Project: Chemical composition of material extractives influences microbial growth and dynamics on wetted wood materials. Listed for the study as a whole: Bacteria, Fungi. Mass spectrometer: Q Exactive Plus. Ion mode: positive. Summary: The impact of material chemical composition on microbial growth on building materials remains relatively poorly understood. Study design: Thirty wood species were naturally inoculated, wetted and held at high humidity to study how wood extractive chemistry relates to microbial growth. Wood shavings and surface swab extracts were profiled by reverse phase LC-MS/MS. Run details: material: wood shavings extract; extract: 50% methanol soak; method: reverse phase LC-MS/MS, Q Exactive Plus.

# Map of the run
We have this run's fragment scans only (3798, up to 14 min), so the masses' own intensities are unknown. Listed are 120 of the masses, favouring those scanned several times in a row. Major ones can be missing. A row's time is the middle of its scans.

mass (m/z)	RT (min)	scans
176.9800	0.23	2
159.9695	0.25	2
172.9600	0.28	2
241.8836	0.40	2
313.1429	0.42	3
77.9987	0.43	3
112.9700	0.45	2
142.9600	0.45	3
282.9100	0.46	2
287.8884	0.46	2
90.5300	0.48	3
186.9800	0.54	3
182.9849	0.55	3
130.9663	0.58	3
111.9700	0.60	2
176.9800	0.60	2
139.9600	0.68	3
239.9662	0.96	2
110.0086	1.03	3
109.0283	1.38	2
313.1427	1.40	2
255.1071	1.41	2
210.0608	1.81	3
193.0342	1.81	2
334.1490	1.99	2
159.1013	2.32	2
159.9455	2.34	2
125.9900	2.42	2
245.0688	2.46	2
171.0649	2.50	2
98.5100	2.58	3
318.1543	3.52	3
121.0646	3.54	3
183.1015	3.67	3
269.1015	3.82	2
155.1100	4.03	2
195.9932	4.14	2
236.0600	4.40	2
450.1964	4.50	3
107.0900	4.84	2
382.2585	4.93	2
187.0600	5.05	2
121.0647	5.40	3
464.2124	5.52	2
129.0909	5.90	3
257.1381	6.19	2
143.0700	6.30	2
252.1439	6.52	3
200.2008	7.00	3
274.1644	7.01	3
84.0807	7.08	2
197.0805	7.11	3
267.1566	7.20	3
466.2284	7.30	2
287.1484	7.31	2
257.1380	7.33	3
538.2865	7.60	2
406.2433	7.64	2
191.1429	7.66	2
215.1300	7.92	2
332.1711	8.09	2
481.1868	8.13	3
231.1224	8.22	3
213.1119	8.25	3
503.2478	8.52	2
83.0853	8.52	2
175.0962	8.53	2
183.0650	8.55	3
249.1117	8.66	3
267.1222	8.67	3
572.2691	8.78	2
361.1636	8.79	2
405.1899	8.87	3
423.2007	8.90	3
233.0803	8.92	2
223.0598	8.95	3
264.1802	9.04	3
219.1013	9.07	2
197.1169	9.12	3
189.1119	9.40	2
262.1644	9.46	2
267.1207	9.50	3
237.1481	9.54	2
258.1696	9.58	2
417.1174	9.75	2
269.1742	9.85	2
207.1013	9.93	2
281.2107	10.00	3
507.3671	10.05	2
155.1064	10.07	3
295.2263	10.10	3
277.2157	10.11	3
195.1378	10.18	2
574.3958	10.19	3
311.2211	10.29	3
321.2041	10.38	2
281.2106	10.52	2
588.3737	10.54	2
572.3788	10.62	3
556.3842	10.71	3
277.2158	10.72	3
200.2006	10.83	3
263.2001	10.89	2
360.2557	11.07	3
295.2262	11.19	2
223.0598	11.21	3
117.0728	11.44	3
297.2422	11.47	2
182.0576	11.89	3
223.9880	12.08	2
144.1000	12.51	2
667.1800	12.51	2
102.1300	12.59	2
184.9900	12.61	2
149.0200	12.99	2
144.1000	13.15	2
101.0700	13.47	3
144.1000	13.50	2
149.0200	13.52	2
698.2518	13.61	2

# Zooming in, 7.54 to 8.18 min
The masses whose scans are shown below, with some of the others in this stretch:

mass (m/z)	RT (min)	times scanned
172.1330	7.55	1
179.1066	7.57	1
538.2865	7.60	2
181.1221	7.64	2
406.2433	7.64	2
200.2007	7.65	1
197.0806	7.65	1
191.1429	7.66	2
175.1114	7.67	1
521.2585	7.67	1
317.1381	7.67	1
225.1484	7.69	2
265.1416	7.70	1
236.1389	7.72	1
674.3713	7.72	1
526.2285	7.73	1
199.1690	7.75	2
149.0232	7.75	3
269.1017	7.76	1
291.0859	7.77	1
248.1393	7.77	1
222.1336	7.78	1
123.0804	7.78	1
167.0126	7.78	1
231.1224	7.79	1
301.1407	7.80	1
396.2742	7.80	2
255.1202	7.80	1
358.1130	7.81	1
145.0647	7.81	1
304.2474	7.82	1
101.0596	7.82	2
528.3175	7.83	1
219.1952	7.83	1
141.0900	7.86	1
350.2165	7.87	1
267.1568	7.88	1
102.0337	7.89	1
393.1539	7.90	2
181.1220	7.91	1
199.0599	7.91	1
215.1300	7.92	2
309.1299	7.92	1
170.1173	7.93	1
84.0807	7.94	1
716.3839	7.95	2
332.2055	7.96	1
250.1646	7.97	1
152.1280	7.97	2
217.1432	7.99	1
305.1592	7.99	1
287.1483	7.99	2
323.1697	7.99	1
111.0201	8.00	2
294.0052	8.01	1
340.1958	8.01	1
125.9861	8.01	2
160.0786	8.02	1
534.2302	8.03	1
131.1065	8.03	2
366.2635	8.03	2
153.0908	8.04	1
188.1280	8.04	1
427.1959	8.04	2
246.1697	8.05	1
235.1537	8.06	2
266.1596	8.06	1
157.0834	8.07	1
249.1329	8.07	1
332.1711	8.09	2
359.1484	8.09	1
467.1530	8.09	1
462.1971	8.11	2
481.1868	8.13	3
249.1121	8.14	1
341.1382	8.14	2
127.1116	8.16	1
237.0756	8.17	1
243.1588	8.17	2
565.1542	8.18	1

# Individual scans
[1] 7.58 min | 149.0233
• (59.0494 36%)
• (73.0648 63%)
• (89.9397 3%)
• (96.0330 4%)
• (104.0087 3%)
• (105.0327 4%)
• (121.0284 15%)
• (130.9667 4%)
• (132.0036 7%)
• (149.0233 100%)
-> Tentative composition C8H5O3+. The call may need more than this one scan.

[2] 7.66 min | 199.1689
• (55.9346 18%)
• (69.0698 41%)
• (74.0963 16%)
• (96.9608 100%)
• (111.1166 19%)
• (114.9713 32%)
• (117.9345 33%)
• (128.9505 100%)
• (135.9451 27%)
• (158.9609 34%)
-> Assigned product ions: 111.1166 C8H15+, 69.0698 C5H9+. Tentative composition C12H23O2+. Some main peaks are unassigned, so the spectrum may be mixed.

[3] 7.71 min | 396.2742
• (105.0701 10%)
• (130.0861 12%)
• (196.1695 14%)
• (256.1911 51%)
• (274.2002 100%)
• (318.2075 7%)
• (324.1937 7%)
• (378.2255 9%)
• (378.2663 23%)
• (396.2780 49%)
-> Likely formula C22H37NO5 ([M+H]+, ion C22H38NO5+).

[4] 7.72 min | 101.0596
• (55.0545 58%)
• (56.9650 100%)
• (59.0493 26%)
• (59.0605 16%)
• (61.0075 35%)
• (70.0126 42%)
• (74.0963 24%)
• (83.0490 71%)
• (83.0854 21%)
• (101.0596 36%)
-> Likely formula C5H8O2 ([M+H]+, ion C5H9O2+).

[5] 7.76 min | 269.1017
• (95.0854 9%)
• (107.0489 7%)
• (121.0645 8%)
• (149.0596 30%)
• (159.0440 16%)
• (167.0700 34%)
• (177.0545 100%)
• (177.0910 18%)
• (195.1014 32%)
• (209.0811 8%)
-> Assigned product ions: 195.1014 C11H15O3+, 177.0545 C10H9O3+, 167.0700 C9H11O3+. Likely formula C13H16O6 ([M+H]+, ion C13H17O6+).
Ranked candidates for C13H16O6 [M+H]+:
- genipin 10-acetate, COC(=O)C1=COC(O)C2C(COC(C)=O)=CCC12: 7%
- COC(=O)C1=COC(OC(C)=O)C2C(C=O)CCC12: 7%
- something else: 86%

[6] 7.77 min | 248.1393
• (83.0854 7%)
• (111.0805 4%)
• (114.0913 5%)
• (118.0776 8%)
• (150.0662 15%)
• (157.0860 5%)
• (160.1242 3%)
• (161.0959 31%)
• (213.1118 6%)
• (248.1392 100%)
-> Tentative composition C13H18N3O2+.

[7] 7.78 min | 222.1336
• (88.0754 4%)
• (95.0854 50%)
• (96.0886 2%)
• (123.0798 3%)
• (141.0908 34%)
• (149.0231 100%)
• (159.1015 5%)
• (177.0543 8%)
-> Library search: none. No confident formula. Small ions: 159.1015 C8H15O3+.

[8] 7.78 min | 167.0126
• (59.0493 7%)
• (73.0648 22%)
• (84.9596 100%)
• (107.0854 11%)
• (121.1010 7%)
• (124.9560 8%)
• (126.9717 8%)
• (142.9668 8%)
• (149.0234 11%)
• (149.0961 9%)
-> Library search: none. No confident formula. Small ions: 59.0493 C3H7O+.

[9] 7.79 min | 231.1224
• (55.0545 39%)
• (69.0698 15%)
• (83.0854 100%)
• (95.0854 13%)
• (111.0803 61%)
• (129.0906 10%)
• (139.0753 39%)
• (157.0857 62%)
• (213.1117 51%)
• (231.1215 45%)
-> Fragments: 213.1117 C11H17O4+, 157.0857 C8H13O3+, 139.0753 C8H11O2+, 111.0803 C7H11O+, 83.0854 C6H11+, 55.0545 C4H7+. Level 3: related to the [M+H]+ ion of Suberyl glycine, O=C(O)CCCCCCC(O)=NCC(=O)O, with +CH -N (-0.9952 Da). Likely C11H18O5, observed as [M+H]+. The link is tentative.

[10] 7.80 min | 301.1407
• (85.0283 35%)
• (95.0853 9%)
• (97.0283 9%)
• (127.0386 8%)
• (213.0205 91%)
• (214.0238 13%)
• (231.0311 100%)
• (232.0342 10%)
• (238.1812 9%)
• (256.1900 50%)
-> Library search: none. No confident formula. Small ions: 97.0283 C5H5O2+, 95.0853 C7H11+, 85.0283 C4H5O2+.

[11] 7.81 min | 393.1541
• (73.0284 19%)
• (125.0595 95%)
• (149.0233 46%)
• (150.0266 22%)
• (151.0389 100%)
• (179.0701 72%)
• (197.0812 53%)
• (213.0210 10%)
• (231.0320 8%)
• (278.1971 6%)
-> Peaks explained: 197.0812 C10H13O4+, 179.0701 C10H11O3+, 151.0389 C8H7O3+, 149.0233 C8H5O3+, 125.0595 C7H9O2+, 73.0284 C3H5O2+. Ion formula C20H25O8+; adduct and structure open. Likely class: Organooxygen compounds.

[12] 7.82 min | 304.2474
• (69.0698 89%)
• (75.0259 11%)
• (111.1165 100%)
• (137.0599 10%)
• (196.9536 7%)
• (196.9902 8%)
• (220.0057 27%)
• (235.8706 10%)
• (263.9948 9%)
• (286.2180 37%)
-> [M+NH4]+ of C16H30O4; best candidate, uncertain: 2,2,4-Trimethyl-1,3-pentadienol diisobutyrate, CC(C)C(=O)OCC(C)(C)C(OC(=O)C(C)C)C(C)C.
Ranked candidates for C16H30O4 [M+NH4]+:
- 2,2,4-Trimethyl-1,3-pentadienol diisobutyrate, CC(C)C(=O)OCC(C)(C)C(OC(=O)C(C)C)C(C)C: 51%
- something else: 49%

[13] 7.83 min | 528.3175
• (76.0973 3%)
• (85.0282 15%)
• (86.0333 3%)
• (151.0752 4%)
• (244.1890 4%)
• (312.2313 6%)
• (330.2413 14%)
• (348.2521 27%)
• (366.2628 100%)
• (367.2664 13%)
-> Likely formula C27H45NO9 ([M+H]+, ion C27H46NO9+).

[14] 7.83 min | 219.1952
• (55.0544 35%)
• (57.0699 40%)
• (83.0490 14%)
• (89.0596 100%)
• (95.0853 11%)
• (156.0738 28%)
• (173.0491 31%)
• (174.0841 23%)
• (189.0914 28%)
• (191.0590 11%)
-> Likely formula C12H26O3 ([M+H]+, ion C12H27O3+).

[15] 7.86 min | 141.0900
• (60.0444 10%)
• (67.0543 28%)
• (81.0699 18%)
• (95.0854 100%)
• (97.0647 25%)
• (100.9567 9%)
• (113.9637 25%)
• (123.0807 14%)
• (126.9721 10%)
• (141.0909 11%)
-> Assigned ions: 123.0807 C8H11O+, 97.0647 C6H9O+, 95.0854 C7H11+, 81.0699 C6H9+, 67.0543 C5H7+. Likely formula C8H12O2 ([M+H]+, ion C8H13O2+).

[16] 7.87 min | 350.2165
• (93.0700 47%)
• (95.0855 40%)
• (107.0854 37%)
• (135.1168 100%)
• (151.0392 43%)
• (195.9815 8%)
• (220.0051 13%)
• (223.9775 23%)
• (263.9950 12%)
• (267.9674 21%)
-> Peaks explained: 151.0392 C8H7O3+, 135.1168 C10H15+, 95.0855 C7H11+, 93.0700 C7H9+. Likely formula C16H28O7 ([M+NH4]+, ion C16H32NO7+).

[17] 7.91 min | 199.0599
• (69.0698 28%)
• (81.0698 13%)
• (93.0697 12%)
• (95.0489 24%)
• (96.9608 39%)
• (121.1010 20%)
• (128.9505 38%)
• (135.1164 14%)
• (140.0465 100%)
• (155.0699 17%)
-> Likely formula C9H10O5 ([M+H]+, ion C9H11O5+).
Ranked candidates for C9H10O5 [M+H]+:
- Syringic acid, COc1cc(C(=O)O)cc(OC)c1O: 16%
- 3-Hydroxy-4,5-dimethoxybenzoic acid, COc1cc(C(=O)O)cc(O)c1OC: 14%
- something else: 70%

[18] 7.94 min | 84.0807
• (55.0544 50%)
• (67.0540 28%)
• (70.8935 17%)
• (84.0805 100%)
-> Ion formula C5H10N+; adduct and structure open.

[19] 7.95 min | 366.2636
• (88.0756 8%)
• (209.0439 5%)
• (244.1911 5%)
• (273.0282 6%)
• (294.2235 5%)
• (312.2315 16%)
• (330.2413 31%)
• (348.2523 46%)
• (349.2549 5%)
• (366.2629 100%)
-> Assigned ions: 348.2523 C21H34NO3+, 330.2413 C21H32NO2+, 312.2315 C21H30NO+. Likely formula C21H35NO4 ([M+H]+, ion C21H36NO4+).

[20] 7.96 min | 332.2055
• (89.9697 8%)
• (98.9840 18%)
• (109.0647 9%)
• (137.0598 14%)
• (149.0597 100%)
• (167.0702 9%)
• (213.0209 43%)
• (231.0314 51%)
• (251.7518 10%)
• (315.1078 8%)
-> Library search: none. No confident formula. Small ions: 109.0647 C7H9O+.

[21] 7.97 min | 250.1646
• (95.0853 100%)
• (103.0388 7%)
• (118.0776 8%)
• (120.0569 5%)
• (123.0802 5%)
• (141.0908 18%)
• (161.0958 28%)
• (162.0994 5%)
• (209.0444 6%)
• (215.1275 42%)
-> A weak lead: MG 8:1;O, C11H20O5, [M+NH4]+.

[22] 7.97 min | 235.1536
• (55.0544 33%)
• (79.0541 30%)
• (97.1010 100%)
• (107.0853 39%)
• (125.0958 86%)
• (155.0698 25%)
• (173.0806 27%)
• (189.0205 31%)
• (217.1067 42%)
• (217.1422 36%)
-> A weak lead: MG 8:0;O, C11H22O5, [M+H]+.

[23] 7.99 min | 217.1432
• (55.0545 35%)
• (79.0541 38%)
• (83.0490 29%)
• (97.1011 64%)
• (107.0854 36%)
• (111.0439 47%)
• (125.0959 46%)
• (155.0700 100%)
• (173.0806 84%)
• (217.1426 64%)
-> Comes out with scan 22, and together they fit one molecule, C11H22O5, as [M+H]+ there and [M+H-H2O]+ here. Without that clue: Fragment formulas: 173.0806 C8H13O4+, 155.0700 C8H11O3+, 111.0439 C6H7O2+, 97.1011 C7H13+. [M+H]+ of C11H20O4; a weak lead is 10-Methoxy-10-oxodecanoic acid, COC(=O)CCCCCCCCC(=O)O or something close to it.

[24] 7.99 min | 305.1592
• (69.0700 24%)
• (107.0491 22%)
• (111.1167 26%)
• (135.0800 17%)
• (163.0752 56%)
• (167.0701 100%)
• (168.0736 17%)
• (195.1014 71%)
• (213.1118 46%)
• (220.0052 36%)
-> Assigned product ions: 195.1014 C11H15O3+, 167.0701 C9H11O3+, 163.0752 C10H11O2+. Tentative composition C14H25O7+.

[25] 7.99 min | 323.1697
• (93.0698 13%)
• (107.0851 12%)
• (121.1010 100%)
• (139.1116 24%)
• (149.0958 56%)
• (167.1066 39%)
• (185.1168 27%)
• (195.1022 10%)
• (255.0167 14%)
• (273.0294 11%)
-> Fragment formulas: 167.1066 C10H15O2+, 149.0958 C10H13O+, 121.1010 C9H13+. Tentative composition C14H27O8+.

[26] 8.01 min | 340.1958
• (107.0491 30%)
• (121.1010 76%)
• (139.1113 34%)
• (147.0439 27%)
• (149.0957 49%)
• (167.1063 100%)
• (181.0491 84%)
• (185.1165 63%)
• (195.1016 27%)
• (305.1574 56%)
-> Likely formula C14H26O8 ([M+NH4]+, ion C14H30NO8+).

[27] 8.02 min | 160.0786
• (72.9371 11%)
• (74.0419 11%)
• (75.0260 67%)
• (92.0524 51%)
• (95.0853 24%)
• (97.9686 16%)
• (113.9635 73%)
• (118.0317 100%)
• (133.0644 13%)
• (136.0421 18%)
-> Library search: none. No confident formula. Neutral losses: C3H6 to 118.0317. Small ions: 95.0853 C7H11+.

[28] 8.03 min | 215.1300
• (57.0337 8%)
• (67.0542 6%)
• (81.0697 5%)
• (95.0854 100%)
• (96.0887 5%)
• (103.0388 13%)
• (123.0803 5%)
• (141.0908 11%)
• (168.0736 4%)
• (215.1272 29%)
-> Likely formula C11H18O4 ([M+H]+, ion C11H19O4+).

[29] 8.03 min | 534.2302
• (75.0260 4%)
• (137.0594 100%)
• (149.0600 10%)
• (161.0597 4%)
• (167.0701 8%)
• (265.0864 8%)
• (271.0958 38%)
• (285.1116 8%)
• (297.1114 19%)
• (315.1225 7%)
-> Likely formula C27H32O10 ([M+NH4]+, ion C27H36NO10+). Likely class: Dibenzylbutane lignans.
Ranked candidates for C27H32O10 [M+NH4]+:
- COc1cc(C(O)C(CO)Oc2ccc(C(O)C(CO)c3ccc(O)c(OC)c3)cc2OC)ccc1O: 44%
- COc1cc(C(O)C(CO)Oc2ccc(C(O)C(CO)Oc3ccccc3OC)cc2OC)ccc1O: 6%
- something else: 50%

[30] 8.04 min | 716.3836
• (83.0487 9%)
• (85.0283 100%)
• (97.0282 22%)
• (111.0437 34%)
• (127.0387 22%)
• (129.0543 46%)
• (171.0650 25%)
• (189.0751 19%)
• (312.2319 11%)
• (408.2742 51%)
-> Tentative composition C35H58NO14+.

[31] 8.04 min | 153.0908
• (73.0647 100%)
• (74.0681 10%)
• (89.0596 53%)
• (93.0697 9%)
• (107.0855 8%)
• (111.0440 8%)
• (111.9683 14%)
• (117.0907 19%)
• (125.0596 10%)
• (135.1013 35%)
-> Ion formula C9H13O2+; adduct and structure open. Possibly formed in the source.

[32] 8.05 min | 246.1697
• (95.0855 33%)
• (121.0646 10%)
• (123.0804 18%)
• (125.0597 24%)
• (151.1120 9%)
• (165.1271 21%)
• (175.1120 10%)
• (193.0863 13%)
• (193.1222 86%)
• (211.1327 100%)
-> Likely formula C12H20O4 ([M+NH4]+, ion C12H24NO4+).

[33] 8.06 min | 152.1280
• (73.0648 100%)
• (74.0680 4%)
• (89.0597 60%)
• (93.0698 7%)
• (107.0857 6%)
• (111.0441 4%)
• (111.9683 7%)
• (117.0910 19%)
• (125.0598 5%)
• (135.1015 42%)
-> [M+NH4]+ of C6H14O3; a weak lead is 2-(2-Ethoxyethoxy)ethanol, CCOCCOCCO or something close to it. Likely class: Organooxygen compounds.
Ranked candidates for C6H14O3 [M+NH4]+:
- 2-(2-Ethoxyethoxy)ethanol, CCOCCOCCO: 39%
- something else: 61%

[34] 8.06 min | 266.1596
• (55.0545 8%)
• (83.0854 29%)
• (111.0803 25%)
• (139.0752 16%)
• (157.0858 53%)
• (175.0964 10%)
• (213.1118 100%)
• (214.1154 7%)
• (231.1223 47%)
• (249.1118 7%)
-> A weak lead: MG 8:1;O2, C11H20O6, [M+NH4]+.

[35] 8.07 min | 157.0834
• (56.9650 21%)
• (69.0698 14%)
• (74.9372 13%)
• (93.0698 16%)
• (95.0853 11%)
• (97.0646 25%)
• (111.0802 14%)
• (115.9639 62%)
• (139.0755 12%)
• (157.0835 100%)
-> Ion formula C6H14NaO3+; adduct and structure open. This ion alone may not settle the call.

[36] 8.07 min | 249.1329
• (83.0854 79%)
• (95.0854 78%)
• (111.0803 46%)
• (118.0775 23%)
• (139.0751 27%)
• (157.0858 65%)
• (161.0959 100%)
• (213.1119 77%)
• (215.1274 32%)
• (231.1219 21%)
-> Appears at about the same time as scan 34, and together they fit one molecule, C11H20O6, as [M+NH4]+ there and [M+H]+ here. So this ion is probably C11H21O6+.

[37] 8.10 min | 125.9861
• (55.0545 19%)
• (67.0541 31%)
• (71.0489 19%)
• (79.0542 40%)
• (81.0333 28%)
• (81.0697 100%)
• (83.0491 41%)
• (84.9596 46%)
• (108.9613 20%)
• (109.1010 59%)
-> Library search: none. No confident formula.

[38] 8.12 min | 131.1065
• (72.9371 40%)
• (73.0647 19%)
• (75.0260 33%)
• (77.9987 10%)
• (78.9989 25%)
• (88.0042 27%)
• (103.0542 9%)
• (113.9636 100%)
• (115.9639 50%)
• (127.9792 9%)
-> Likely formula C7H14O2 ([M+H]+, ion C7H15O2+). Some main peaks are unassigned, so the spectrum may be mixed.

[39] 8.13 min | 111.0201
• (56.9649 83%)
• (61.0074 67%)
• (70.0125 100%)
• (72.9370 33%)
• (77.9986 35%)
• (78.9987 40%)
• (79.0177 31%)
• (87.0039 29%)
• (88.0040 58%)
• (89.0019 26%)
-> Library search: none. No confident formula.

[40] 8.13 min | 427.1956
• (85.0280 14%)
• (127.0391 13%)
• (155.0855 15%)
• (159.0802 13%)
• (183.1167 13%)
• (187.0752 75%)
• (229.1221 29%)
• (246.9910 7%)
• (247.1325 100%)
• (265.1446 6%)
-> Likely formula C21H30O9 ([M+H]+, ion C21H31O9+).

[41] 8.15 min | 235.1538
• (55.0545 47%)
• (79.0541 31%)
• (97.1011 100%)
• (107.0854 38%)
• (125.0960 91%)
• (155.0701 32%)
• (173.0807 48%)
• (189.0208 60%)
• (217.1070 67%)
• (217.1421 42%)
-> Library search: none. No confident formula. Neutral losses: H2O to 217.1421. Small ions: 97.1011 C7H13+, 55.0545 C4H7+.

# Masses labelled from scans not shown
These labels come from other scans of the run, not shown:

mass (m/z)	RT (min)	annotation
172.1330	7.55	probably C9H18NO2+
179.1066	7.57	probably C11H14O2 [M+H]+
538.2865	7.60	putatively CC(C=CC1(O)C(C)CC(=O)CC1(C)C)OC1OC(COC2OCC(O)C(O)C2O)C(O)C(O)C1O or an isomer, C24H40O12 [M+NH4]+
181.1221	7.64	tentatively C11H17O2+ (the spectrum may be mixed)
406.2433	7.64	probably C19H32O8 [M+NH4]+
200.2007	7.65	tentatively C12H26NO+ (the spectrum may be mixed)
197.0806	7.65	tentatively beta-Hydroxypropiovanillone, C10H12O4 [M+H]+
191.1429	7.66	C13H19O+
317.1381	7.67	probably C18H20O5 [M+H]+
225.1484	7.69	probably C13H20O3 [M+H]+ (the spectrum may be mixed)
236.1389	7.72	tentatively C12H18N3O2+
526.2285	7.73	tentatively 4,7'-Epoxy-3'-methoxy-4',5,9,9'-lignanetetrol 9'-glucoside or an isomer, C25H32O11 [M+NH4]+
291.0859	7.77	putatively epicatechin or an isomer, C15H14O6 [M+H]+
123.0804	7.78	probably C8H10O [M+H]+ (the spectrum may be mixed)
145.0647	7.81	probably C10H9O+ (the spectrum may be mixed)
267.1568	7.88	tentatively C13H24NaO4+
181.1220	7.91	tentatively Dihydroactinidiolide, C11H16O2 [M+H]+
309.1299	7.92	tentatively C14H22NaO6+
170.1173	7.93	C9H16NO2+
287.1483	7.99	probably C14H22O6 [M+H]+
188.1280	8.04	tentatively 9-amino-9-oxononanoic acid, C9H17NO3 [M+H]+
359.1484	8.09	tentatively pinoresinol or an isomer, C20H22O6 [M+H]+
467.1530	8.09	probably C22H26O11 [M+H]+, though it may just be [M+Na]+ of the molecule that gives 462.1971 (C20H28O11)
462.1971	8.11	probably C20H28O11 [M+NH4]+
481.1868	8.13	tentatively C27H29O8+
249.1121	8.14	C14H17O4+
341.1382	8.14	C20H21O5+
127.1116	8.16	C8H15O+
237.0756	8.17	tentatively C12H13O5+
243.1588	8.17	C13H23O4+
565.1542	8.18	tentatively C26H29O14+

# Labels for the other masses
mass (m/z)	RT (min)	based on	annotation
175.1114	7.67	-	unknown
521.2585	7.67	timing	probably [M+H]+ of the molecule that gives 538.2865 (C24H40O12)
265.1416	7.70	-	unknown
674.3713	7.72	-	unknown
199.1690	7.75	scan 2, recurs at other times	tentatively C12H23O2+ (the spectrum may be mixed) (perhaps background, or a peak's tail)
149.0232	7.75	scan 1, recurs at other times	tentatively C8H5O3+ (perhaps background, or a peak's tail)
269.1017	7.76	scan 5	probably C13H16O6 [M+H]+
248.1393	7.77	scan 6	tentatively C13H18N3O2+
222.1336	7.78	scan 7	unknown
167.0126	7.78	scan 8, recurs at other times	unknown (perhaps background, or a peak's tail)
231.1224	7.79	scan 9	probably C11H18O5 [M+H]+
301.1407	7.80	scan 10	unknown
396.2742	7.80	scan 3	probably C22H37NO5 [M+H]+
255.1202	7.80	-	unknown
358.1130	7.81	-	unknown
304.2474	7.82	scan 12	tentatively 2,2,4-Trimethyl-1,3-pentadienol diisobutyrate, C16H30O4 [M+NH4]+, usually a lab contaminant
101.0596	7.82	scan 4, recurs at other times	probably C5H8O2 [M+H]+ (perhaps background, or a peak's tail)
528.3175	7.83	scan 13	probably C27H45NO9 [M+H]+
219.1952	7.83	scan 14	probably C12H26O3 [M+H]+
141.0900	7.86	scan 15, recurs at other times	probably C8H12O2 [M+H]+ (perhaps background, or a peak's tail)
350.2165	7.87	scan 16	probably C16H28O7 [M+NH4]+
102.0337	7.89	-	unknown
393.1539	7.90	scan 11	C20H25O8+
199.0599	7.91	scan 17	probably C9H10O5 [M+H]+
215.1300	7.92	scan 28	probably C11H18O4 [M+H]+
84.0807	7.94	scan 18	C5H10N+
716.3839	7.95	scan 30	tentatively C35H58NO14+
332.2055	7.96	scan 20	unknown
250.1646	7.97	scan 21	tentatively MG 8:1;O, C11H20O5 [M+NH4]+
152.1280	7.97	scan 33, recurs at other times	tentatively 2-(2-Ethoxyethoxy)ethanol or an isomer, C6H14O3 [M+NH4]+, usually a lab contaminant (perhaps background, or a peak's tail)
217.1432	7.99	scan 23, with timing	tentatively 10-Methoxy-10-oxodecanoic acid or an isomer, C11H20O4 [M+H]+, usually a lab contaminant, though it may just be [M+H-H2O]+ of the molecule that gives 235.1537 (tentatively MG 8:0;O)
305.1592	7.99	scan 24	tentatively C14H25O7+
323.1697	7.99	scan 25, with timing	probably [M+H]+ of the molecule that gives 340.1958 (C14H26O8)
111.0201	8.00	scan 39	unknown
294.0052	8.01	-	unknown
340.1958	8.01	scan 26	probably C14H26O8 [M+NH4]+
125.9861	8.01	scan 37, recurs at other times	unknown (perhaps background, or a peak's tail)
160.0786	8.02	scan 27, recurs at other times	unknown (perhaps background, or a peak's tail)
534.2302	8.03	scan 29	probably C27H32O10 [M+NH4]+
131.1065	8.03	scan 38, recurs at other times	probably C7H14O2 [M+H]+ (the spectrum may be mixed) (perhaps background, or a peak's tail)
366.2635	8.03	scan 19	probably C21H35NO4 [M+H]+
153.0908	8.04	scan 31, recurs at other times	C9H13O2+ (perhaps background, or a peak's tail)
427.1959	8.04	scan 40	probably C21H30O9 [M+H]+
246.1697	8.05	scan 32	probably C12H20O4 [M+NH4]+
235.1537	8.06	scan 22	tentatively MG 8:0;O, C11H22O5 [M+H]+
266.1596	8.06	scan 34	tentatively MG 8:1;O2, C11H20O6 [M+NH4]+
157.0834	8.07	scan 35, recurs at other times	probably C6H14NaO3+ (perhaps background, or a peak's tail)
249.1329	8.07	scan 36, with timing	probably [M+H]+ of the molecule that gives 266.1596 (tentatively MG 8:1;O2)
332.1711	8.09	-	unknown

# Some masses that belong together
- At 7.60 min, 2 masses probably come from one molecule, putatively CC(C=CC1(O)C(C)CC(=O)CC1(C)C)OC1OC(COC2OCC(O)C(O)C2O)C(O)C(O)C1O or an isomer (C24H40O12): 538.2865 [M+NH4]+ and 521.2585 [M+H]+.
- At 8.01 min, 2 masses probably come from one molecule, C14H26O8: 340.1958 [M+NH4]+ and 323.1697 [M+H]+.
- At 8.06 min, 2 masses probably come from one molecule, tentatively MG 8:1;O2 (C11H20O6): 266.1596 [M+NH4]+ and 249.1329 [M+H]+.